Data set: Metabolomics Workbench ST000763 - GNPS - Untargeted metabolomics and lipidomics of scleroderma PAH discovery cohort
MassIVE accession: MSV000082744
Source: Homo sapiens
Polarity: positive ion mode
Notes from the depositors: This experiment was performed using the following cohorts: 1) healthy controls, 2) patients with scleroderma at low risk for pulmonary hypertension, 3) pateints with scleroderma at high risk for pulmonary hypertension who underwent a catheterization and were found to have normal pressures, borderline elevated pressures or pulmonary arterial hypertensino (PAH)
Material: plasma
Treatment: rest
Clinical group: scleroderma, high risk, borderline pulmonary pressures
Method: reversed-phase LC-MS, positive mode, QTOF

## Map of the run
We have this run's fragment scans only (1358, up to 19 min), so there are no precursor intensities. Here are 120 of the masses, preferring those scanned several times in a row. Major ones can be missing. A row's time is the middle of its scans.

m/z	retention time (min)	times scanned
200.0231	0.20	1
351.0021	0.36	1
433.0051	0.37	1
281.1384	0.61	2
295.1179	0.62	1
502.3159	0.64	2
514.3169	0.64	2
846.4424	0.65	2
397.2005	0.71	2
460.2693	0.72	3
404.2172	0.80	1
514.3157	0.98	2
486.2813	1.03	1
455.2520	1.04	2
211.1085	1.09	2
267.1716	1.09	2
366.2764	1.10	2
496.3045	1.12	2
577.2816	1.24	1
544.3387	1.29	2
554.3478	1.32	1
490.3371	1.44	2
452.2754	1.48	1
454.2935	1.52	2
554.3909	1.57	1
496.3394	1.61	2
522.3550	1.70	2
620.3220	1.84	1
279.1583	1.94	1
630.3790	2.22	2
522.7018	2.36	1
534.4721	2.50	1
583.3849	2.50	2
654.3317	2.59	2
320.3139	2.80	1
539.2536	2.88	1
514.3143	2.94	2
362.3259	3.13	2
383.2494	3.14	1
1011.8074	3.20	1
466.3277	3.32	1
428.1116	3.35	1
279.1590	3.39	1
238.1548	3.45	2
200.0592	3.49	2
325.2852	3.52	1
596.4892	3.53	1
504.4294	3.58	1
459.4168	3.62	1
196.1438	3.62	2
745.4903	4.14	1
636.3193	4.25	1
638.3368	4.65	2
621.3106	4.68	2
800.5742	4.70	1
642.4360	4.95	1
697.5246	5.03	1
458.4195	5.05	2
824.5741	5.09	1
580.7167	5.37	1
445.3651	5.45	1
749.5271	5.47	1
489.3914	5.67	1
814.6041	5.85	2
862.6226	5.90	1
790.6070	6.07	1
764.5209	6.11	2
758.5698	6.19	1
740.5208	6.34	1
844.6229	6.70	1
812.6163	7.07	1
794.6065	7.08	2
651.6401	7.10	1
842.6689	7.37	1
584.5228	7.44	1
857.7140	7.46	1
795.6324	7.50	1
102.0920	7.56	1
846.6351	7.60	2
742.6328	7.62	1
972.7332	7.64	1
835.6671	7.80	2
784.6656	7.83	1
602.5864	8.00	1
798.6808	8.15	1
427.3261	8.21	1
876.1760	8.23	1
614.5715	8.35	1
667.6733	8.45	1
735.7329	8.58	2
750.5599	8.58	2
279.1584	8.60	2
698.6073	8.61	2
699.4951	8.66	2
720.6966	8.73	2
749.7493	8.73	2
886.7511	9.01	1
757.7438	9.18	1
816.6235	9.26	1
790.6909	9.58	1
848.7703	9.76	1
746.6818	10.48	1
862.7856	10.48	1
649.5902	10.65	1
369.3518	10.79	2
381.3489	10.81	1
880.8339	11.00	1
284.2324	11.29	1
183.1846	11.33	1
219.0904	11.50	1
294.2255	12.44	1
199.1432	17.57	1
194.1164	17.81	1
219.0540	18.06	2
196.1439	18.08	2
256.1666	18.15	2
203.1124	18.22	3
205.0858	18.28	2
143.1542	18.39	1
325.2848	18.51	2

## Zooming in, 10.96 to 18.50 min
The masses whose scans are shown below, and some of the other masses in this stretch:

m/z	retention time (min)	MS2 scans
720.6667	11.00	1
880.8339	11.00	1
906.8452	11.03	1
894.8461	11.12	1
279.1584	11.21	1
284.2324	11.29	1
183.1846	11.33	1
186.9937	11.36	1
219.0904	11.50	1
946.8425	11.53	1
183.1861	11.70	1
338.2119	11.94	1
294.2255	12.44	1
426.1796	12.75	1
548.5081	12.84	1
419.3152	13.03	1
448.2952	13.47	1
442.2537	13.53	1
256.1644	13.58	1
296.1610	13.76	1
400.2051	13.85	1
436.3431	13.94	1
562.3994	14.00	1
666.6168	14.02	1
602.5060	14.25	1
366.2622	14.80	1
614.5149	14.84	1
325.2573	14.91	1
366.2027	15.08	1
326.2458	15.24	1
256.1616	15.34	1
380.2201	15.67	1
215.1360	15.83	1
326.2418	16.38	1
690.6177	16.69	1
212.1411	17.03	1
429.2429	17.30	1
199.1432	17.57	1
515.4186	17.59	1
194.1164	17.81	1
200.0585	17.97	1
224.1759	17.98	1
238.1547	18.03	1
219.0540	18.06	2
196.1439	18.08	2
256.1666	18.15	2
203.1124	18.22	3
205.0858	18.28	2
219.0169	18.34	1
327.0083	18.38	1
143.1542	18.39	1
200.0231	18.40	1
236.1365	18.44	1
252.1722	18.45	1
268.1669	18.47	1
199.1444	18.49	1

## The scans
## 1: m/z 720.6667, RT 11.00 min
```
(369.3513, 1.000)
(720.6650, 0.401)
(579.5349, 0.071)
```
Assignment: Fragments are those of a cholesteryl ester. Mass fits CE 22:3, C49H82O2, as [M+NH4]+. Double-bond position and branching are not determined.
Peak assignments: 720.6650 precursor; 369.3513 C27H45+

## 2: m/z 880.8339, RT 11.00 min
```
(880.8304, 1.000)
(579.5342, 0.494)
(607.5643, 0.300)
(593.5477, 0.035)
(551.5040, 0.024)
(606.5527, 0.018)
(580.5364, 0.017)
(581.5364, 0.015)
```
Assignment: [M+NH4]+ of TG 52:0, C55H106O6 (rule-based lipid annotation).
Peak assignments: 880.8304 precursor; 607.5643 C39H75O4+; 593.5477 C38H73O4+; 579.5342 C37H71O4+; 551.5040 C35H67O4+

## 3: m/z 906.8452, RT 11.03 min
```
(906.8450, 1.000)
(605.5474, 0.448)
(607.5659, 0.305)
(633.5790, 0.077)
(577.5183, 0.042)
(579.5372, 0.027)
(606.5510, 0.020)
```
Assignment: triacylglycerol; TG 54:1; C57H108O6; [M+NH4]+. Only the total of carbons and double bonds is known.
Peak assignments: 906.8450 precursor; 633.5790 C41H77O4+; 607.5659 C39H75O4+; 605.5474 C39H73O4+; 579.5372 C37H71O4+; 577.5183 C37H69O4+

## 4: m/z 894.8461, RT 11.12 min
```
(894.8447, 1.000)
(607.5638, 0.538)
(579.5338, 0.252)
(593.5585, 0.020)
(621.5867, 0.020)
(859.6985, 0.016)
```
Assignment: Level 3: TG 53:0 | C56H108O6 | [M+NH4]+.
Peak assignments: 894.8447 precursor; 607.5638 C39H75O4+; 579.5338 C37H71O4+

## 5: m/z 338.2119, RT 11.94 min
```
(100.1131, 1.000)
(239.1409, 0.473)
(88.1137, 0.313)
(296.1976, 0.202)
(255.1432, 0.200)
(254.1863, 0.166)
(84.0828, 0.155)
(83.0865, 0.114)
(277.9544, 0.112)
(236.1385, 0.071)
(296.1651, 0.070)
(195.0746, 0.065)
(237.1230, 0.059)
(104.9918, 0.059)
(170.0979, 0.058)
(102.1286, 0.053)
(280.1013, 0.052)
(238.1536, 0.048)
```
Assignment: Small ions: 102.1286 C6H16N+, 100.1131 C6H14N+.

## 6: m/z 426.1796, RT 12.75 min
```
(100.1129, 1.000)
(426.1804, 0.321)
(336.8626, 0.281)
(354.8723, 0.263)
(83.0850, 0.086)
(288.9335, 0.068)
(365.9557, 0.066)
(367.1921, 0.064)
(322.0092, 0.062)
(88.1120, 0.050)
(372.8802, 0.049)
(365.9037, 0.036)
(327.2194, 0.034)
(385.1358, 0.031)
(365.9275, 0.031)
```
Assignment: Tentative formulas, best first: C21H29KN3O4+, score 0.49. Small ions: 100.1129 C6H14N+, 83.0850 C6H11+.

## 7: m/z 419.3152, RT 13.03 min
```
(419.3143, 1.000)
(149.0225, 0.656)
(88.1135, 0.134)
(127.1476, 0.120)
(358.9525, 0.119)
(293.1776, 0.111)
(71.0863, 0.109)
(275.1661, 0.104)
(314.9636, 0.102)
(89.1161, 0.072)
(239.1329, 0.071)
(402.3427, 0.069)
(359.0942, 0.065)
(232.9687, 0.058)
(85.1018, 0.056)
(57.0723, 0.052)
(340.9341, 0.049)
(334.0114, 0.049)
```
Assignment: C26H43O4+; most likely C26H42O4 as [M+H]+. No structure assigned. Likely class: Benzene and substituted derivatives.
Peak assignments: 419.3143 precursor; 149.0225 C8H5O3+; 127.1476 C9H19+; 85.1018 C6H13+; 71.0863 C5H11+

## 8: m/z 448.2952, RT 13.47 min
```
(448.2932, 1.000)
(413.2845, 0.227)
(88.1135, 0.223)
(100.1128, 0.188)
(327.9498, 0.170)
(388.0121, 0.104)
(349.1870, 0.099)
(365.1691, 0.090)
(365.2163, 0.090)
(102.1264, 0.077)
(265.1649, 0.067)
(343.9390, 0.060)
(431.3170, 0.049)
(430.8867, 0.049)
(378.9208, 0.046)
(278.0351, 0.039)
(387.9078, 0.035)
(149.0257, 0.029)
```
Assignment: Ion formula probably C28H38N3O2+.

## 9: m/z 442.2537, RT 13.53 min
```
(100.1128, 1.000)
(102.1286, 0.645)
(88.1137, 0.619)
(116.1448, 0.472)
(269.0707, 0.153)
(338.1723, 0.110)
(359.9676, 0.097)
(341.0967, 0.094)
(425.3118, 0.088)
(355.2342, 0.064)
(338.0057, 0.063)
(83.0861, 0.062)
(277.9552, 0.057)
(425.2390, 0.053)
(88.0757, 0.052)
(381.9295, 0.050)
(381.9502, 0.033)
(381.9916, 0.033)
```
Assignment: Small ions: 102.1286 C6H16N+, 100.1128 C6H14N+, 88.0757 C4H10NO+, 83.0861 C6H11+.

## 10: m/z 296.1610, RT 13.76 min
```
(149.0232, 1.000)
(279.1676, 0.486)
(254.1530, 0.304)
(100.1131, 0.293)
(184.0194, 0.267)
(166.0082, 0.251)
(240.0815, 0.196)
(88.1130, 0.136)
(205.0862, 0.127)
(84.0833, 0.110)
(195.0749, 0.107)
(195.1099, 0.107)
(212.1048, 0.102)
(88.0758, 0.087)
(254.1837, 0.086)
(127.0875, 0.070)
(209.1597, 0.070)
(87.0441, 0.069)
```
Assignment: Small ions: 127.0875 C6H11N2O+, 88.1130 C5H14N+, 88.0758 C4H10NO+, 87.0441 C4H7O2+.

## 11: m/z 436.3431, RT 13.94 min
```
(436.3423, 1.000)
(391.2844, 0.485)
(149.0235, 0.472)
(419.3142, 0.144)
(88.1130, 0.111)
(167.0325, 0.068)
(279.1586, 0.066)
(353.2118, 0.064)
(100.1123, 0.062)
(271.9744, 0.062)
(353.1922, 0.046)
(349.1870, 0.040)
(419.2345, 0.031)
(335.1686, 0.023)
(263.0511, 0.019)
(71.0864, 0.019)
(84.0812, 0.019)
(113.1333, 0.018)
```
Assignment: Composition C26H46NO4+; not identified further.
Peak assignments: 436.3423 precursor; 419.3142 C26H43O4+; 391.2844 C24H39O4+; 279.1586 C16H23O4+; 149.0235 C8H5O3+

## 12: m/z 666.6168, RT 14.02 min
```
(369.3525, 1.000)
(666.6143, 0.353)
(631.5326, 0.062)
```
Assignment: Lipid: CE 18:2 (C45H76O2, [M+NH4]+).
Peak assignments: 666.6143 precursor; 369.3525 C27H45+

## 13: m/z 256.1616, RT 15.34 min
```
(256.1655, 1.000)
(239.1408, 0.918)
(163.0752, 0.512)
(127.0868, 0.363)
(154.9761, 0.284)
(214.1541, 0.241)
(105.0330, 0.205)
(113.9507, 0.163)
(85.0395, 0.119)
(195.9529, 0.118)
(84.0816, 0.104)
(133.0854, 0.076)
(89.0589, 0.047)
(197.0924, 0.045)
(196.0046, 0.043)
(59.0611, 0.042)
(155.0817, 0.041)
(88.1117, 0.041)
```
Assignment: Small ions: 89.0589 C4H9O2+.

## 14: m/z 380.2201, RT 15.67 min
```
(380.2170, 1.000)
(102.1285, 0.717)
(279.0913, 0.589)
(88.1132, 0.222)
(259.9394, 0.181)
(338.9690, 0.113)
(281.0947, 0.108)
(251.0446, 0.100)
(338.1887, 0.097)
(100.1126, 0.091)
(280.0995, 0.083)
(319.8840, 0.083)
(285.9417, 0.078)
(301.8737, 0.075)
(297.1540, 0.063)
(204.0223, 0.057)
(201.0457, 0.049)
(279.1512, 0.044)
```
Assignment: Small ions: 102.1285 C6H16N+, 100.1126 C6H14N+.

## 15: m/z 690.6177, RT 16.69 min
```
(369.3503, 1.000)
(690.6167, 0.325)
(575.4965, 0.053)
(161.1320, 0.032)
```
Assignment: Level 3: CE 20:4 | C47H76O2 | [M+NH4]+.
Peak assignments: 690.6167 precursor; 369.3503 C27H45+

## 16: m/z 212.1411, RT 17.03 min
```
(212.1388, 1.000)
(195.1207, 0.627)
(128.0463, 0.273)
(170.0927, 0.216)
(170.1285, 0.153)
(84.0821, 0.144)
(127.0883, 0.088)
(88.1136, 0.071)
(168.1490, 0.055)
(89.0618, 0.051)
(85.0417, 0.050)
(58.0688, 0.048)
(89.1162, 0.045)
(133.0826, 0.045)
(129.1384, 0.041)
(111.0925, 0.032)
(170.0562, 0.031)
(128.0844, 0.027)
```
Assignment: Small ions: 129.1384 C7H17N2+, 111.0925 C6H11N2+.

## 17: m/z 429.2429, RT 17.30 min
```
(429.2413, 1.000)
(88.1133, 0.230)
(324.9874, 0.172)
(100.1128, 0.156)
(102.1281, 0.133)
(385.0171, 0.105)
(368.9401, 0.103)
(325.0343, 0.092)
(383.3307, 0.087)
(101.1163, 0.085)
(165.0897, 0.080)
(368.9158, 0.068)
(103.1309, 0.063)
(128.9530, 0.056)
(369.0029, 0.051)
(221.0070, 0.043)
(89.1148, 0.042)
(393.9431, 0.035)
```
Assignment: Small ions: 102.1281 C6H16N+, 100.1128 C6H14N+.

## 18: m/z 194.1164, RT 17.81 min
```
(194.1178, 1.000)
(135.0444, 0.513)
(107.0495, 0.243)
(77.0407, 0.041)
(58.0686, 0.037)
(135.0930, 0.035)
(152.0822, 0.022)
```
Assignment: Composition C11H16NO2+; not identified further.
Peak assignments: 194.1178 precursor; 135.0444 C8H7O2+; 107.0495 C7H7O+

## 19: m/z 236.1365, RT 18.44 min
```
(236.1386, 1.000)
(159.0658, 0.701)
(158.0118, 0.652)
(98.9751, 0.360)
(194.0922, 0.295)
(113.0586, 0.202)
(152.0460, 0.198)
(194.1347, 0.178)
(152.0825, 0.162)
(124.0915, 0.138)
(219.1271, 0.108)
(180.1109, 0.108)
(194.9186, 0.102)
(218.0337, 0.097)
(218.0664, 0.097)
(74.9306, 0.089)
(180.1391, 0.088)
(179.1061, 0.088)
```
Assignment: Ion formula probably C10H19N3NaO2+. Another ion of the same compound would help confirm this.

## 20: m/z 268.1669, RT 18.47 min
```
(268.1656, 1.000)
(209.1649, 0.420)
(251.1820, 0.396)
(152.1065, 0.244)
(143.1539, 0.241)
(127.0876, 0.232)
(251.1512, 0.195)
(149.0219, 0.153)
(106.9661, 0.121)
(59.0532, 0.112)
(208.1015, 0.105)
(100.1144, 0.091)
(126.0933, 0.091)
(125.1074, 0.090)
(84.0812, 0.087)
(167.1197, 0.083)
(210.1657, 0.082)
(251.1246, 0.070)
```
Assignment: Small ions: 143.1539 C8H19N2+, 127.0876 C6H11N2O+, 125.1074 C7H13N2+, 84.0812 C5H10N+. Possible markers: 84.0812 (lysine or pipecolate immonium).

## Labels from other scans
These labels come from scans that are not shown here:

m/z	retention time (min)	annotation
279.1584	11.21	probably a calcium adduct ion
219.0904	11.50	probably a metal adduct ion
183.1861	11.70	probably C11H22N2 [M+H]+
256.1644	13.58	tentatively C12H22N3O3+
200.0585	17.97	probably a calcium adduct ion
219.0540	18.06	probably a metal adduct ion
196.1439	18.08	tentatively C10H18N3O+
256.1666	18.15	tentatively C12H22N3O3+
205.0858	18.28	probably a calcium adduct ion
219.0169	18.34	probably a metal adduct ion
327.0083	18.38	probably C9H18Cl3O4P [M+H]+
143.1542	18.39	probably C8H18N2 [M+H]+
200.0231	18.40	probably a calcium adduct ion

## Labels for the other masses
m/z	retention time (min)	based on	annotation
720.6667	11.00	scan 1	CE 22:3, C49H82O2 [M+NH4]+
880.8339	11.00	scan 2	TG 52:0, C55H106O6 [M+NH4]+
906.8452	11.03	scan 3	TG 54:1, C57H108O6 [M+NH4]+
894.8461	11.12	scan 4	TG 53:0, C56H108O6 [M+NH4]+
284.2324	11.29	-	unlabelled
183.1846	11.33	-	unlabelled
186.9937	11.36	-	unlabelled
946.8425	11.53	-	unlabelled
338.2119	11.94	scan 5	unlabelled
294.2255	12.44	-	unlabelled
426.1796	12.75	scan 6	unlabelled
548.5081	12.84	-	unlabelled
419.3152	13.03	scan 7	probably C26H42O4 [M+H]+
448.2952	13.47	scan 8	tentatively C28H38N3O2+
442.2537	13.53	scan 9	unlabelled
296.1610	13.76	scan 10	unlabelled
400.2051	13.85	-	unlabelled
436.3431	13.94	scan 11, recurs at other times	C26H46NO4+ (perhaps background, or a peak's tail)
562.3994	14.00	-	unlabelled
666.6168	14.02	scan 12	CE 18:2, C45H76O2 [M+NH4]+
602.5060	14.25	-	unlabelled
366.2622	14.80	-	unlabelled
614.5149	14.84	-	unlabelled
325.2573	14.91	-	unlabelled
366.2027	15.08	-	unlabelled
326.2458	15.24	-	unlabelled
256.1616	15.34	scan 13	unlabelled
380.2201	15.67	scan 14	unlabelled
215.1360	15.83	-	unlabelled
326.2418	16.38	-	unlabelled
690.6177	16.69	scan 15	CE 20:4, C47H76O2 [M+NH4]+
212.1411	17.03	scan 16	unlabelled
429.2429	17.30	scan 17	unlabelled
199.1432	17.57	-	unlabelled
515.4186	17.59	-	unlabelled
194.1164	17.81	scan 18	C11H16NO2+
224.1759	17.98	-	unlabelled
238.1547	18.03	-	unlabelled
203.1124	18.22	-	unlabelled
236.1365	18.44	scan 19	tentatively C10H19N3NaO2+
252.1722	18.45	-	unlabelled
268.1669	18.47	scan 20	unlabelled
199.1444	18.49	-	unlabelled